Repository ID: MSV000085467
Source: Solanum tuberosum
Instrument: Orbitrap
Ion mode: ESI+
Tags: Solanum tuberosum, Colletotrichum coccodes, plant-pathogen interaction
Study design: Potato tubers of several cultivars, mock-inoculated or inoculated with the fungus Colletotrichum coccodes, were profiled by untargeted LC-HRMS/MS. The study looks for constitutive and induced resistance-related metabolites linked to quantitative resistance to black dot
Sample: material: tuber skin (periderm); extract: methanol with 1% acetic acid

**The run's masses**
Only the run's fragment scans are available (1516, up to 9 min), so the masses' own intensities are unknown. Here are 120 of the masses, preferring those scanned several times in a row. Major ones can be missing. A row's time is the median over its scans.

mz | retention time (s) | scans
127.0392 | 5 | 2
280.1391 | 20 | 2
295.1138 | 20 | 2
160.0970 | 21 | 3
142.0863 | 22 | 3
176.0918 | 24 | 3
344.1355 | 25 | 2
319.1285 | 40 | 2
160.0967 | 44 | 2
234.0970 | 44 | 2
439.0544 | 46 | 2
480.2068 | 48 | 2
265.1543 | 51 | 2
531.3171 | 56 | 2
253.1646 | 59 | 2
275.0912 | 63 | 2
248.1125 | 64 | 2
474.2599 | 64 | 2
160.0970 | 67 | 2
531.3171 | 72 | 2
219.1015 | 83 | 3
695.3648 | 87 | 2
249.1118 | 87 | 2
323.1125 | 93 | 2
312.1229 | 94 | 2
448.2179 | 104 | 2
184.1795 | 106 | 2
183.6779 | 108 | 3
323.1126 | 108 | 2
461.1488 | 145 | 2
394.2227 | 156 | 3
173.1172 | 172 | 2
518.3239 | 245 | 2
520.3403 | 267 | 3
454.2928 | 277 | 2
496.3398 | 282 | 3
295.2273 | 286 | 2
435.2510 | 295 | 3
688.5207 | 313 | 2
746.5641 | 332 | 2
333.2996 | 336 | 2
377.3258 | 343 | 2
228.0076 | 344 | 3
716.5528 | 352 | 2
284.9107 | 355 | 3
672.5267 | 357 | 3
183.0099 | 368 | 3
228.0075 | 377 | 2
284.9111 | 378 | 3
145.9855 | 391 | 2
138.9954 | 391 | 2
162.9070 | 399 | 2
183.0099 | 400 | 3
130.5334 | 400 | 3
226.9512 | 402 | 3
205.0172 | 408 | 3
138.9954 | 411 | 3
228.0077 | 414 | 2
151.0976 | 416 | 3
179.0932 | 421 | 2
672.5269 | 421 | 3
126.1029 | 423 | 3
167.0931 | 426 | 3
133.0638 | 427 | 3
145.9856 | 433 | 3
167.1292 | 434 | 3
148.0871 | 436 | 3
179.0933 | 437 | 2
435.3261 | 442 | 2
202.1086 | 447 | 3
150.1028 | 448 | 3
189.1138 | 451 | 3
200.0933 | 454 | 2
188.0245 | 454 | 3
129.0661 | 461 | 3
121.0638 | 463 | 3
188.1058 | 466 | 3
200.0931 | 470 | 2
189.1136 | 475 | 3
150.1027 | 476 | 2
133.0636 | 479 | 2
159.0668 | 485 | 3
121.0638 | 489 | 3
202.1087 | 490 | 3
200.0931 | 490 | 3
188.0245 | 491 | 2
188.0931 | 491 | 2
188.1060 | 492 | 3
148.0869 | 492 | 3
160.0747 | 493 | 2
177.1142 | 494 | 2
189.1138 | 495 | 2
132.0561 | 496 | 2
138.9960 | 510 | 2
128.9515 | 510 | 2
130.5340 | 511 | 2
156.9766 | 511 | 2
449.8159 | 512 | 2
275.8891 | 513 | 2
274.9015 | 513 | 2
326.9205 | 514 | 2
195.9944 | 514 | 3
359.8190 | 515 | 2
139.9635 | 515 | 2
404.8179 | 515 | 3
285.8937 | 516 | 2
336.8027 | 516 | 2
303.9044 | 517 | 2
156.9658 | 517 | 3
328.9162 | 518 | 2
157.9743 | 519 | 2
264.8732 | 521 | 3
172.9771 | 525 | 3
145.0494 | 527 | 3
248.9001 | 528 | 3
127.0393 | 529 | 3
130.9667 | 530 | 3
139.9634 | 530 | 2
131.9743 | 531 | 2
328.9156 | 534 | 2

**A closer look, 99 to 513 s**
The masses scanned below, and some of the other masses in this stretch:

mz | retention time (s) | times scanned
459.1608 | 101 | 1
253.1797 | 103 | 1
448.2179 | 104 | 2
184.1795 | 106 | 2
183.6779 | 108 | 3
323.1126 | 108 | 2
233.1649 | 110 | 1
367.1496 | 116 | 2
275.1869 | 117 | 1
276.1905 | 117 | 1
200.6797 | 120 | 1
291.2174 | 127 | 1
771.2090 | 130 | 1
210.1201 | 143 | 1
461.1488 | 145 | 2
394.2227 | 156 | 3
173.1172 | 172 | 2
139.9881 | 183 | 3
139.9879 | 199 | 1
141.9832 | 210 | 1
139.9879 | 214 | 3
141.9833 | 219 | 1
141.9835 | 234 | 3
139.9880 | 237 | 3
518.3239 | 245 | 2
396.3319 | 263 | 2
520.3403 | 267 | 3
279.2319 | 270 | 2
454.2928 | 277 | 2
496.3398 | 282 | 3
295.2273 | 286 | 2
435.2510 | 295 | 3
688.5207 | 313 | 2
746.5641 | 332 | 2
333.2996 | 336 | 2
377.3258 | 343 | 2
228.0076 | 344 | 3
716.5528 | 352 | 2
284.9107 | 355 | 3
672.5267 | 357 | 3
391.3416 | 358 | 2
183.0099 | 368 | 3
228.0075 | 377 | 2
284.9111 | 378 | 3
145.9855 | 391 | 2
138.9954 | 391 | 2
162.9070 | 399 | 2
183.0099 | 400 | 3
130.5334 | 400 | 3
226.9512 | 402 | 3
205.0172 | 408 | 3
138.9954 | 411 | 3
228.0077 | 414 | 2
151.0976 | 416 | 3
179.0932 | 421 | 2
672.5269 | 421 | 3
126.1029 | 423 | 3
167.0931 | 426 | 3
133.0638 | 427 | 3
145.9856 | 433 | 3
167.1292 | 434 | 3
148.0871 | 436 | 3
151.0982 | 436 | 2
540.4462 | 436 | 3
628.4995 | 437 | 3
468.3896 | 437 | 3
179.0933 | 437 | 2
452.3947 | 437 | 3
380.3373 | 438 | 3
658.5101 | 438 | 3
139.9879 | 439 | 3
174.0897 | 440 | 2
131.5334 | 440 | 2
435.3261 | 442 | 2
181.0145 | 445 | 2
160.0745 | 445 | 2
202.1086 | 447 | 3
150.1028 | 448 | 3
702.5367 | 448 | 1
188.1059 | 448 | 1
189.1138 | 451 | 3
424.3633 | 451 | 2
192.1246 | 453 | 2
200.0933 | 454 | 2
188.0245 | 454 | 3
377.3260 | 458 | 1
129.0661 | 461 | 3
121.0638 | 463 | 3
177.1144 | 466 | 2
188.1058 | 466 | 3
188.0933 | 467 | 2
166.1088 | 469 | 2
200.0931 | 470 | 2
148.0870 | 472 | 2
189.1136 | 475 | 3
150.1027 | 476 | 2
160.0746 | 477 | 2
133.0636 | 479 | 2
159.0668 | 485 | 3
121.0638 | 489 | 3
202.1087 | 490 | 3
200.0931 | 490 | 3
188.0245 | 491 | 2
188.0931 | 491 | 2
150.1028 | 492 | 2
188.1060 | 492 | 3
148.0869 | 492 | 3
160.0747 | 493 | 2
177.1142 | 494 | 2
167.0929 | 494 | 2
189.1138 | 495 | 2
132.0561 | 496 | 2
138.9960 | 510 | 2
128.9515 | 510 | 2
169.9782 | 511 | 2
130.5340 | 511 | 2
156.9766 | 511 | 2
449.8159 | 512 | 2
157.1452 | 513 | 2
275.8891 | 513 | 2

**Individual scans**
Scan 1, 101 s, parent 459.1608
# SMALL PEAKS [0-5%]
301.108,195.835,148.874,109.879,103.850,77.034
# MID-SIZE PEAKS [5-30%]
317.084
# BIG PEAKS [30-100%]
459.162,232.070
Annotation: Ranked ion formulas (unconfirmed): C19H27N2O11+ 0.34.

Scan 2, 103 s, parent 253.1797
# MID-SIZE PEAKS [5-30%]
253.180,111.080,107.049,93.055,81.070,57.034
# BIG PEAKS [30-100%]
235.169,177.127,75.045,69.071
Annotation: C15H25O3+; most likely C15H24O3 as [M+H]+. No structure assigned.
Fragment ions:
  57.034 C3H5O+
  69.071 C5H9+
  75.045 C3H7O2+
  81.070 C6H9+
  93.055 C3H9O3+
  107.049 C7H7O+
  111.080 C7H11O+
  177.127 C12H17O+ loss of C3H8O2
  235.169 C15H23O2+ loss of H2O
  253.180 C15H25O3+ (precursor)

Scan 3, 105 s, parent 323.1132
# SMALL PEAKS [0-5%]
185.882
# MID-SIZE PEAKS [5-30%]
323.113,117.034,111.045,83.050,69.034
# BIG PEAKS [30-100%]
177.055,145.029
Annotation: [M+H-H2O]+ of C16H20O8; a weak lead is COc1cc(C=CC(=O)OC2C(C)OC(O)C(O)C2O)ccc1O or something close to it. Class: Cinnamic acids and derivatives.
Ranked candidates for C16H20O8 [M+H-H2O]+:
  COc1cc(C=CC(=O)OC2C(C)OC(O)C(O)C2O)ccc1O: 0.40
  COc1cc(C=CC(=O)OC2C(O)C(C)OC(O)C2O)ccc1O: 0.06
  COc1cc(C=CC(=O)OC2C(O)OC(C)C(O)C2O)ccc1O: 0.06
  something else: 0.48
Fragment ions:
  69.034 C4H5O+
  83.050 C5H7O+
  111.045 C6H7O2+
  117.034 C8H5O+
  145.029 C9H5O2+
  177.055 C10H9O3+
  323.113 C16H19O7+ (precursor)

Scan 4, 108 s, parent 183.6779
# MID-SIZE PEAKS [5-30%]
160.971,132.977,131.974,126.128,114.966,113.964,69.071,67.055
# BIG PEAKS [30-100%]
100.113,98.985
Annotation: Not annotated.

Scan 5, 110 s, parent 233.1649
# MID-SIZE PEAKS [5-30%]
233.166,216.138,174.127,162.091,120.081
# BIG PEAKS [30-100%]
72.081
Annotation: Best ion formula, uncertain: C14H21N2O+.
Fragment ions:
  72.081 C4H10N+
  120.081 C8H10N+
  162.091 C10H12NO+ loss of C4H9N
  216.138 C14H18NO+ loss of NH3
  233.166 C14H21N2O+ (precursor)

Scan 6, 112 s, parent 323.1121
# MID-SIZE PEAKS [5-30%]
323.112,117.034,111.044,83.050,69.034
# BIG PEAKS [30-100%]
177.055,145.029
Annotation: [M+H-H2O]+ of C16H20O8; a weak lead is COc1cc(C=CC(=O)OC2C(C)OC(O)C(O)C2O)ccc1O or something close to it.
Ranked candidates for C16H20O8 [M+H-H2O]+:
  COc1cc(C=CC(=O)OC2C(C)OC(O)C(O)C2O)ccc1O: 0.40
  COc1cc(C=CC(=O)OC2C(O)C(C)OC(O)C2O)ccc1O: 0.06
  COc1cc(C=CC(=O)OC2C(O)OC(C)C(O)C2O)ccc1O: 0.06
  something else: 0.48
Fragment ions:
  69.034 C4H5O+
  83.050 C5H7O+
  111.044 C6H7O2+
  117.034 C8H5O+
  145.029 C9H5O2+
  177.055 C10H9O3+
  323.112 C16H19O7+ (precursor)

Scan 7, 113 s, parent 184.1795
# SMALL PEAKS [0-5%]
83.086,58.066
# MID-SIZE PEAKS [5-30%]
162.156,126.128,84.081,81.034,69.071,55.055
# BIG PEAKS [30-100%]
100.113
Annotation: Low-mass fragments fit 126.128 C8H16N+, 100.113 C6H14N+.

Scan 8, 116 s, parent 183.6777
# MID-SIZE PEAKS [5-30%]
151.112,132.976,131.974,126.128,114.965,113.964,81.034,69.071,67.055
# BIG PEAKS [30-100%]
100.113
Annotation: No annotation.

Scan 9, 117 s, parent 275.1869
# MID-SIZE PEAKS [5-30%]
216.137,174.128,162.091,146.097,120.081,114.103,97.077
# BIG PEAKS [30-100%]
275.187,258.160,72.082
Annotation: Best ion formula, uncertain: C15H23N4O+. This spectrum alone may not be enough to confirm it.
Ranked candidates for C15H22N4O [M+H]+:
  CNC(=N)NCCCCNC(=O)C=Cc1ccccc1 (in silico): 0.12
  something else: 0.88
Fragment ions:
  72.082 C4H10N+
  97.077 C5H9N2+
  114.103 C5H12N3+
  120.081 C8H10N+
  146.097 C10H12N+
  162.091 C10H12NO+
  174.128 C12H16N+
  216.137 C12H16N4+•
  258.160 C15H20N3O+ loss of NH3
  275.187 C15H23N4O+ (precursor)

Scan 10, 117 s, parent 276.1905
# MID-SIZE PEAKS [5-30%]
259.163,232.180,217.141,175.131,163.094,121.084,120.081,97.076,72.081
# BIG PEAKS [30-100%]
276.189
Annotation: Low-mass fragments fit 97.076 C5H9N2+, 72.081 C4H10N+.

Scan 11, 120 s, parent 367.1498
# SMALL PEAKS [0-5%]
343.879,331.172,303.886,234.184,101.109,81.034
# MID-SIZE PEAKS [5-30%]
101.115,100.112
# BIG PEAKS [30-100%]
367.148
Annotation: Low-mass fragments fit 100.112 C6H14N+, 81.034 C5H5O+.

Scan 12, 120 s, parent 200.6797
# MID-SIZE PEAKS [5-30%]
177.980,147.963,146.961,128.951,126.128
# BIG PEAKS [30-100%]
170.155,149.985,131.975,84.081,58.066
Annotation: Reads as inorganic or metal-containing ion.

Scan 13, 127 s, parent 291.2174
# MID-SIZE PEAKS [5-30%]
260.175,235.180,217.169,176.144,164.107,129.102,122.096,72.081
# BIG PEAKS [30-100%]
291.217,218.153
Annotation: Best formula C16H26N4O as [M+H]+; not identified further.
Fragment ions:
  72.081 C4H10N+
  122.096 C8H12N+
  129.102 C6H13N2O+
  164.107 C10H14NO+
  176.144 C12H18N+
  217.169 C14H21N2+ loss of C2H6N2O
  218.153 C14H20NO+ loss of C2H7N3
  235.180 C14H23N2O+ loss of C2H4N2
  260.175 C15H22N3O+ loss of CH5N
  291.217 C16H27N4O+ (precursor)

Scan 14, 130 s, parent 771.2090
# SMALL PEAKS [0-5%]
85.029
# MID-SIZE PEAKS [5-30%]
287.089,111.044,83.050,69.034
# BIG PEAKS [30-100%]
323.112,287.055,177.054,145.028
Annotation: Composition C37H39O18+; not identified further. Class: Flavonoids.
Fragment ions:
  69.034 C4H5O+
  83.050 C5H7O+
  85.029 C4H5O2+
  111.044 C6H7O2+
  145.028 C9H5O2+
  177.054 C10H9O3+
  287.055 C15H11O6+
  323.112 C16H19O7+

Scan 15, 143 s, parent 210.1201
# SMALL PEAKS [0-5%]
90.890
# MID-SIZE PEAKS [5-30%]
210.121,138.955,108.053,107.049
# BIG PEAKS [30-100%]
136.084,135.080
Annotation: Composition C12H17O3+; not identified further. What was isolated is the M+1 isotope of that ion.

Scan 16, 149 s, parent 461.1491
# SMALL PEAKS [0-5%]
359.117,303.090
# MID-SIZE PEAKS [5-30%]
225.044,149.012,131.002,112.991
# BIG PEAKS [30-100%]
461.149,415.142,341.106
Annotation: Ranked ion formulas (unconfirmed): C21H25N4O6S+ 0.50.

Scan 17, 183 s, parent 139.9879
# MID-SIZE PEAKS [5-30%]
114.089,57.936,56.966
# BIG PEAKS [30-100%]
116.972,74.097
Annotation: Reads as inorganic or metal-containing ion. This scan alone may not settle the call.

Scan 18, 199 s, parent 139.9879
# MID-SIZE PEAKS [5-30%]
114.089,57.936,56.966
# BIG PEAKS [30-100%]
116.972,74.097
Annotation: Reads as inorganic or metal-containing ion. This scan alone may not settle the call.

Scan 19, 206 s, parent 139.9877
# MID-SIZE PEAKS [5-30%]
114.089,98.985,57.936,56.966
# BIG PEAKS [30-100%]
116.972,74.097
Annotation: Reads as inorganic or metal-containing ion. This scan alone may not settle the call.

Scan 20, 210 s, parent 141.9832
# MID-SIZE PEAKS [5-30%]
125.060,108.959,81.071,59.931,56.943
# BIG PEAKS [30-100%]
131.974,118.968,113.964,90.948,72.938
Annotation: Probably not a sample metabolite as such: chromium adduct ion, CrC2H6N2O2+.

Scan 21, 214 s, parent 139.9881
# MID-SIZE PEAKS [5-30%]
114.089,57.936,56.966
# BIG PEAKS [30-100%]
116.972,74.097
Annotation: Reads as inorganic or metal-containing ion. This scan alone may not settle the call.

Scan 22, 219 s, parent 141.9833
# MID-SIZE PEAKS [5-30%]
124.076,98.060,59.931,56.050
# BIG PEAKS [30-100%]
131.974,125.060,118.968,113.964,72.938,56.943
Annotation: Probably not a sample metabolite as such: chromium adduct ion, CrC2H6N2O2+.

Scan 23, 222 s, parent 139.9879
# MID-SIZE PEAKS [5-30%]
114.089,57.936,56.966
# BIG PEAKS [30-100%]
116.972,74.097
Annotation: Reads as inorganic or metal-containing ion. This scan alone may not settle the call.

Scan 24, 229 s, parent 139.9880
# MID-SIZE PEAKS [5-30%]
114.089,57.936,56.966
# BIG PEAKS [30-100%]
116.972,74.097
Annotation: Reads as inorganic or metal-containing ion. This scan alone may not settle the call.

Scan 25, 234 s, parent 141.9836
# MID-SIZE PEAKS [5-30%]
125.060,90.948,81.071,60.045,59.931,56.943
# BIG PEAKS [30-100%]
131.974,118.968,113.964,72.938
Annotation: Probably not a sample metabolite as such: chromium adduct ion, CrC2H6N2O2+.

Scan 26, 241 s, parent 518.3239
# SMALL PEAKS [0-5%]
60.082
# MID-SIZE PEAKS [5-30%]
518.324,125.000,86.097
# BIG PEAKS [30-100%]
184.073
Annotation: C26H49NO7P+; most likely C26H48NO7P as [M+H]+. No structure assigned. Class: Glycerophospholipids.
Fragment ions:
  60.082 C3H10N+
  86.097 C5H12N+
  125.000 C2H6O4P+
  184.073 C5H15NO4P+
  518.324 C26H49NO7P+ (precursor)

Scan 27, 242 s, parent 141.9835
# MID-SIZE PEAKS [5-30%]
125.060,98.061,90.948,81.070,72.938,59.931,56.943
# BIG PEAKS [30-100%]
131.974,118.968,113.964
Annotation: Probably not a sample metabolite as such: chromium adduct ion, CrC2H6N2O2+.

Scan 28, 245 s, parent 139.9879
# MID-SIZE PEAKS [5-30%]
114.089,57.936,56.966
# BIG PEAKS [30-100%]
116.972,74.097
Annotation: Reads as inorganic or metal-containing ion. This scan alone may not settle the call.

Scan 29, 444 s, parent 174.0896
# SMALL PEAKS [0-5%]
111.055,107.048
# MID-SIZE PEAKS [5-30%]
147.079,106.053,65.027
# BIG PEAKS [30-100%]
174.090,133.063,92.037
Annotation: Losses from the precursor: HCN to 147.079.

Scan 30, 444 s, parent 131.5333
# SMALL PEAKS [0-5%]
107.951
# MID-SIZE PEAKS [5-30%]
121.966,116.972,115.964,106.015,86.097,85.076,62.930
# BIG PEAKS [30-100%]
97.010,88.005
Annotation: Not annotated.

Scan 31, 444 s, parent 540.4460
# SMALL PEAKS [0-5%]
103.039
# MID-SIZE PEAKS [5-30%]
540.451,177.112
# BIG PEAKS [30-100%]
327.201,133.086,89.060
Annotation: [M+NH4]+ of C28H58O8; a weak lead is CCCCCCCCCCCCCCOCCOCCOCCOCCOCCOCCOCCO or something close to it. Class: Organooxygen compounds.
Fragment ions:
  103.039 C4H7O3+
  327.201 C14H31O8+
  540.451 C28H62NO8+ (precursor)

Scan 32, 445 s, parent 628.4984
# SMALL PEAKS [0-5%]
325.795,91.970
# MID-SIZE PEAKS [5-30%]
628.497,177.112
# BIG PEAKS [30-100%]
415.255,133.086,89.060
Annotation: [M+NH4]+ of C32H66O10; a weak lead is CCCCCCCCCCCCCCOCCOCCOCCOCCOCCOCCOCCOCCOCCO or something close to it.
Fragment ions:
  89.060 C4H9O2+
  133.086 C6H13O3+
  177.112 C8H17O4+
  415.255 C18H39O10+
  628.497 C32H70NO10+ (precursor)

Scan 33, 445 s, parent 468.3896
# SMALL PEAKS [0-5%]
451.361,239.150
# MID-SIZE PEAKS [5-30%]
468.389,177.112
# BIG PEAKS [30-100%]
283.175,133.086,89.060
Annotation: C24H54NO7+; most likely C24H50O7 as [M+NH4]+. No structure assigned. Class: Organooxygen compounds.
Ranked candidates for C24H50O7 [M+NH4]+:
  Hexaethylene glycol monododecyl ether, CCCCCCCCCCCCOCCOCCOCCOCCOCCOCCO: 0.38
  CCCCCCCCCCC(C)OCCOCCOCCOCCOCCOCCO (in silico): 0.05
  something else: 0.57
Fragment ions:
  239.150 C10H23O6+
  283.175 C12H27O7+
  451.361 C24H51O7+ loss of NH3
  468.389 C24H54NO7+ (precursor)

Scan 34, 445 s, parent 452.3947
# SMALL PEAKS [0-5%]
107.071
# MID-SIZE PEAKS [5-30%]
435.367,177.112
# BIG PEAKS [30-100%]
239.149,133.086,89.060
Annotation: [M+NH4]+ of C24H50O6; probably CCCCCCCCCCCCCCOCCOCCOCCOCCOCCO or a near isomer.
Fragment ions:
  107.071 C4H11O3+
  239.149 C10H23O6+
  435.367 C24H51O6+ loss of NH3

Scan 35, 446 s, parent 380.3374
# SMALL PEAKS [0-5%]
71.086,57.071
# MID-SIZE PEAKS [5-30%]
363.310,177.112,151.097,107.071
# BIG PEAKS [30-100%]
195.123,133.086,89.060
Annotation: [M+NH4]+ of C20H42O5; a weak lead is 3,6,9,12-Tetraoxatetracosan-1-ol, CCCCCCCCCCCCOCCOCCOCCOCCO or something close to it. Class: Organooxygen compounds.
Fragment ions:
  57.071 C4H9+
  71.086 C5H11+
  107.071 C4H11O3+
  151.097 C6H15O4+
  195.123 C8H19O5+
  363.310 C20H43O5+ loss of NH3

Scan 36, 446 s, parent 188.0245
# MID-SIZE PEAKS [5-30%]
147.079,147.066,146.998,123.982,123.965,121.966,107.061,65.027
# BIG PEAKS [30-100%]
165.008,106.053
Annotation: Probably not a sample metabolite as such: iron adduct ion, FeC5H12N2O2+. This scan alone may not settle the call.

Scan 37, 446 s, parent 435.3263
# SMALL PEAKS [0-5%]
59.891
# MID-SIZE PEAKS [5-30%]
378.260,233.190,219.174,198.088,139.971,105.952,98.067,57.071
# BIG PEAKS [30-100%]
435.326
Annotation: Composition C30H43O2+; not identified further. This scan alone may not settle the call.
Fragment ions:
  57.071 C4H9+
  219.174 C15H23O+
  233.190 C16H25O+
  435.326 C30H43O2+ (precursor)

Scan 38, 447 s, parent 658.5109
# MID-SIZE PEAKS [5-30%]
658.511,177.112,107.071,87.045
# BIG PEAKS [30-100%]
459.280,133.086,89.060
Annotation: C33H72NO11+; most likely C33H68O11 as [M+NH4]+. No structure assigned. Class: Organooxygen compounds.
Ranked candidates for C33H68O11 [M+NH4]+:
  C13-Alcohol-10-ethoxylate, CCCCCCCCCCCCCOCCOCCOCCOCCOCCOCCOCCOCCOCCOCCO: 0.23
  CCCCCCCCCCCC(C)OCCOCCOCCOCCOCCOCCOCCOCCOCCOCCO: 0.20
  CC(C)CCCCCCCCCCOCCOCCOCCOCCOCCOCCOCCOCCOCCOCCO: 0.05
  something else: 0.52
Fragment ions:
  87.045 C4H7O2+
  89.060 C4H9O2+
  107.071 C4H11O3+
  133.086 C6H13O3+
  177.112 C8H17O4+
  459.280 C20H43O11+
  658.511 C33H72NO11+ (precursor)

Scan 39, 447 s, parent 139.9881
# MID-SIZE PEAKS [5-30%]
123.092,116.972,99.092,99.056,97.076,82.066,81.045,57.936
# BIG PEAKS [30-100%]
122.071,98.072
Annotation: Unassigned.

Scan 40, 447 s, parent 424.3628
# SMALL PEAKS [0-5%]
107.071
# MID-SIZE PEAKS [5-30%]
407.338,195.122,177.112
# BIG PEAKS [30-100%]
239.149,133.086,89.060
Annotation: [M+NH4]+ of C22H46O6; probably Laureth-5, CCCCCCCCCCCCOCCOCCOCCOCCOCCO or a near isomer.
Ranked candidates for C22H46O6 [M+NH4]+:
  Laureth-5, CCCCCCCCCCCCOCCOCCOCCOCCOCCO: 0.49
  CCCCCCCCCCC(C)OCCOCCOCCOCCOCCO: 0.17
  CCCCCCCCCC(CC)OCCOCCOCCOCCOCCO: 0.09
  CCCCCCCC(CCCC)OCCOCCOCCOCCOCCO: 0.04
  something else: 0.21
Fragment ions:
  107.071 C4H11O3+
  195.122 C8H19O5+
  239.149 C10H23O6+
  407.338 C22H47O6+ loss of NH3

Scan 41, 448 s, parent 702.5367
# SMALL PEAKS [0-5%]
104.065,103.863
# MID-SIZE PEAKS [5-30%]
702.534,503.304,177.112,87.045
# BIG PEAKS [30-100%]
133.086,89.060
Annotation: C35H76NO12+; most likely C35H72O12 as [M+NH4]+. No structure assigned. Class: Organooxygen compounds.
Ranked candidates for C35H72O12 [M+NH4]+:
  CCCCCCCCCCCCCOCCOCCOCCOCCOCCOCCOCCOCCOCCOCCOCCO: 0.46
  CC(C)CCCCCCCCCCOCCOCCOCCOCCOCCOCCOCCOCCOCCOCCOCCO: 0.04
  something else: 0.50
Fragment ions:
  87.045 C4H7O2+
  89.060 C4H9O2+
  133.086 C6H13O3+
  177.112 C8H17O4+
  702.534 C35H76NO12+ (precursor)

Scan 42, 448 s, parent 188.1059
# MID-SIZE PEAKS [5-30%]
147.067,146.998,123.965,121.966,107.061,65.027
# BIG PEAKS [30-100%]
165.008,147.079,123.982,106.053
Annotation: Unassigned.

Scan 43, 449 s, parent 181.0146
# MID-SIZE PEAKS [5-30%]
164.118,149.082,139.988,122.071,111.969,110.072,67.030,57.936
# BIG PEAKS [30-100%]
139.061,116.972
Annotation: Probably not a sample metabolite as such: nickel adduct ion, NiC6H9N3+.

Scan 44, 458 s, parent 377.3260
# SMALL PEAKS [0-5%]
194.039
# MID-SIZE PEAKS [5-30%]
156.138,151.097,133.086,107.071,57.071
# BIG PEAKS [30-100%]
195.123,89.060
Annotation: [M+H]+ of C21H44O5; a weak lead is 2-[2-[2-(2-tridecoxyethoxy)ethoxy]ethoxy]ethanol, CCCCCCCCCCCCCOCCOCCOCCOCCO or something close to it. Class: Organooxygen compounds.
Fragment ions:
  57.071 C4H9+
  107.071 C4H11O3+
  151.097 C6H15O4+
  195.123 C8H19O5+

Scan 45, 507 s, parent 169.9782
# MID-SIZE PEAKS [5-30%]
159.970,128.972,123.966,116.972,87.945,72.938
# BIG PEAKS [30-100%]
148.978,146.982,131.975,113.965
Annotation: Reads as inorganic or metal-containing ion.

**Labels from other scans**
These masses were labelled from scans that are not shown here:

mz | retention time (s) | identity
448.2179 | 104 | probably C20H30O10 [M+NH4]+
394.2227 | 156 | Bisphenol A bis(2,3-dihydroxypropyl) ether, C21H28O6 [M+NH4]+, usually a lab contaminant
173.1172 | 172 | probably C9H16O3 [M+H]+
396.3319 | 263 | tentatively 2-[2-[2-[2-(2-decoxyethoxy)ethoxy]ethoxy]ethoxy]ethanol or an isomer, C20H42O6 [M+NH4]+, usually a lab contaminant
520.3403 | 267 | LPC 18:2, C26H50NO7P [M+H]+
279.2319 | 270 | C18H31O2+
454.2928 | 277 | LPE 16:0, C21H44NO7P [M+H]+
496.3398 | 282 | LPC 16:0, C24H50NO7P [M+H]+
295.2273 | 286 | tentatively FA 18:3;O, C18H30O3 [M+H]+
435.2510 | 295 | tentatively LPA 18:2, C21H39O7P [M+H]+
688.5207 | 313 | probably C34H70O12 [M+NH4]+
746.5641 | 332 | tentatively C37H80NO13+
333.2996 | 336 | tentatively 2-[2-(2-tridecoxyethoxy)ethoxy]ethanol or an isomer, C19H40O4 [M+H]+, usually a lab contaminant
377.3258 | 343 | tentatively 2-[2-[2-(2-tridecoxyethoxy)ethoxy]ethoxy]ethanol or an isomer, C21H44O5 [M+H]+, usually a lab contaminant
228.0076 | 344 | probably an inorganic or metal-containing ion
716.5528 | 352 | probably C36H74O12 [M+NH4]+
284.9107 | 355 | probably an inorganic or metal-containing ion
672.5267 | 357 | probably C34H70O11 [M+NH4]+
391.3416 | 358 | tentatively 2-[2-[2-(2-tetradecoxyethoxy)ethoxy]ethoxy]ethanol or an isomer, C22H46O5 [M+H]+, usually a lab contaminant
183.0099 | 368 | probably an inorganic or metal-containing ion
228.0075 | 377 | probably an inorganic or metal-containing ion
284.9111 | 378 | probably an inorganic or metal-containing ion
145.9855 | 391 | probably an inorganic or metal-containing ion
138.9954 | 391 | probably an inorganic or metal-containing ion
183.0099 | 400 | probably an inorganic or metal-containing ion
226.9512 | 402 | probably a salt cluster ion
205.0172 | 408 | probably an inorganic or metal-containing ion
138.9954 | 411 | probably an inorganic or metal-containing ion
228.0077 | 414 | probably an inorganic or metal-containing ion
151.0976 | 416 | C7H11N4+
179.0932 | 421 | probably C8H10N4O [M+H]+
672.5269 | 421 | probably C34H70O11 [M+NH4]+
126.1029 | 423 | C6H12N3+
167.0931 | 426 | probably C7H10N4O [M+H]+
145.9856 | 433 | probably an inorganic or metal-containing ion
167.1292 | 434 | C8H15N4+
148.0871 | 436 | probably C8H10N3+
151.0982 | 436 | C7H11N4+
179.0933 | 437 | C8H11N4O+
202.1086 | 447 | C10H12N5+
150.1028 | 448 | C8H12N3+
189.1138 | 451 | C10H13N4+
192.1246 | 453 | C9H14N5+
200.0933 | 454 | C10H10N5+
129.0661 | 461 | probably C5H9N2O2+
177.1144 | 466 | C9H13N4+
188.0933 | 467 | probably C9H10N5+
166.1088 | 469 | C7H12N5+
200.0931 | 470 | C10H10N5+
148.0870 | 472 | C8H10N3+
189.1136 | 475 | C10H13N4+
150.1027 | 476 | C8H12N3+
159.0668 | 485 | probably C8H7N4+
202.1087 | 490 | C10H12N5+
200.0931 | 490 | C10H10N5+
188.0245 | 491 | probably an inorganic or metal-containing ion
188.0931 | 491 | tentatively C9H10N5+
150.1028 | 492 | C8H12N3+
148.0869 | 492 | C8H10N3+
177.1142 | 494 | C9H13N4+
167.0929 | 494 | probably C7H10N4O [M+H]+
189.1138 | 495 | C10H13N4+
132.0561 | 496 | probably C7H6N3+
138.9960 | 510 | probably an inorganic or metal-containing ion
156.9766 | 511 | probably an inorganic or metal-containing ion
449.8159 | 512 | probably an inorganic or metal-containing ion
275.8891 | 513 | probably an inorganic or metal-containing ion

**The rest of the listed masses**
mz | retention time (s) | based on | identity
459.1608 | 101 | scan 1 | not assigned
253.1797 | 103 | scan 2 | probably C15H24O3 [M+H]+
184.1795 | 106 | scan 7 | not assigned
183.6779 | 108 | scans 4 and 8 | not assigned
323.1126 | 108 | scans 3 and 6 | tentatively COc1cc(C=CC(=O)OC2C(C)OC(O)C(O)C2O)ccc1O or an isomer, C16H20O8 [M+H-H2O]+
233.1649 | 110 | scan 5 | tentatively C14H21N2O+
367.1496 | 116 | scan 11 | not assigned
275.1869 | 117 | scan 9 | tentatively C15H23N4O+
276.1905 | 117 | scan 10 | not assigned
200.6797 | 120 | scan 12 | probably an inorganic or metal-containing ion
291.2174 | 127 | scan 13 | probably C16H26N4O [M+H]+
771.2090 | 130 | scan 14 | C37H39O18+
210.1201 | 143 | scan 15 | perhaps an isotope peak of C12H17O3+
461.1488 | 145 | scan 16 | not assigned
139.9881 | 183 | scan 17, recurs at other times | probably an inorganic or metal-containing ion (perhaps background, or a peak's tail)
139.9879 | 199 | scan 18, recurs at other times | probably an inorganic or metal-containing ion (perhaps background, or a peak's tail)
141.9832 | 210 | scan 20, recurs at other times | probably a chromium adduct ion (perhaps background, or a peak's tail)
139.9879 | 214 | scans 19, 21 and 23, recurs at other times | probably an inorganic or metal-containing ion (perhaps background, or a peak's tail)
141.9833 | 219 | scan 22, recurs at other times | probably a chromium adduct ion (perhaps background, or a peak's tail)
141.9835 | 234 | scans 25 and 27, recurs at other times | probably a chromium adduct ion (perhaps background, or a peak's tail)
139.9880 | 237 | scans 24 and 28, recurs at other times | probably an inorganic or metal-containing ion (perhaps background, or a peak's tail)
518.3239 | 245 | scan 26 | probably C26H48NO7P [M+H]+
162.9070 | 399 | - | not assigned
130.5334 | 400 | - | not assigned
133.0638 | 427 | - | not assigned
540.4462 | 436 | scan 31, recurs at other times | tentatively CCCCCCCCCCCCCCOCCOCCOCCOCCOCCOCCOCCO or an isomer, C28H58O8 [M+NH4]+, usually a lab contaminant (perhaps background, or a peak's tail)
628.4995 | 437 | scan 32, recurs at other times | tentatively CCCCCCCCCCCCCCOCCOCCOCCOCCOCCOCCOCCOCCOCCO or an isomer, C32H66O10 [M+NH4]+, usually a lab contaminant (perhaps background, or a peak's tail)
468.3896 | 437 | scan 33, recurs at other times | probably C24H50O7 [M+NH4]+ (perhaps background, or a peak's tail)
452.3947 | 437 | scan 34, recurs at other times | likely CCCCCCCCCCCCCCOCCOCCOCCOCCOCCO or an isomer, C24H50O6 [M+NH4]+, usually a lab contaminant (perhaps background, or a peak's tail)
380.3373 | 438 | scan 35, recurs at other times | tentatively 3,6,9,12-Tetraoxatetracosan-1-ol or an isomer, C20H42O5 [M+NH4]+, usually a lab contaminant (perhaps background, or a peak's tail)
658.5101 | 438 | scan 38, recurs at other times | probably C33H68O11 [M+NH4]+ (perhaps background, or a peak's tail)
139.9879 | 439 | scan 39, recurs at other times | not assigned (perhaps background, or a peak's tail)
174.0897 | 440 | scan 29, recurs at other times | not assigned (perhaps background, or a peak's tail)
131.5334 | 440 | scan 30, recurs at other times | not assigned (perhaps background, or a peak's tail)
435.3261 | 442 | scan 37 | probably C30H43O2+
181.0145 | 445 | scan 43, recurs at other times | probably a nickel adduct ion (perhaps background, or a peak's tail)
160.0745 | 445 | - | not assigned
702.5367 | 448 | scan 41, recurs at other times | probably C35H72O12 [M+NH4]+ (perhaps background, or a peak's tail)
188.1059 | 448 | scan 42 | not assigned
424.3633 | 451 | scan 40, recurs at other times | likely Laureth-5 or an isomer, C22H46O6 [M+NH4]+, usually a lab contaminant (perhaps background, or a peak's tail)
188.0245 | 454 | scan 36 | probably an iron adduct ion
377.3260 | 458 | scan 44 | tentatively 2-[2-[2-(2-tridecoxyethoxy)ethoxy]ethoxy]ethanol or an isomer, C21H44O5 [M+H]+, usually a lab contaminant
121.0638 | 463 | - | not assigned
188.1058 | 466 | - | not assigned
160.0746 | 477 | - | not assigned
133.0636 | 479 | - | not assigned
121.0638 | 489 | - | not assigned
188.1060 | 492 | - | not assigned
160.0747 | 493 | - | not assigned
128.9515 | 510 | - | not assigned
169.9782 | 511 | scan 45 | probably an inorganic or metal-containing ion
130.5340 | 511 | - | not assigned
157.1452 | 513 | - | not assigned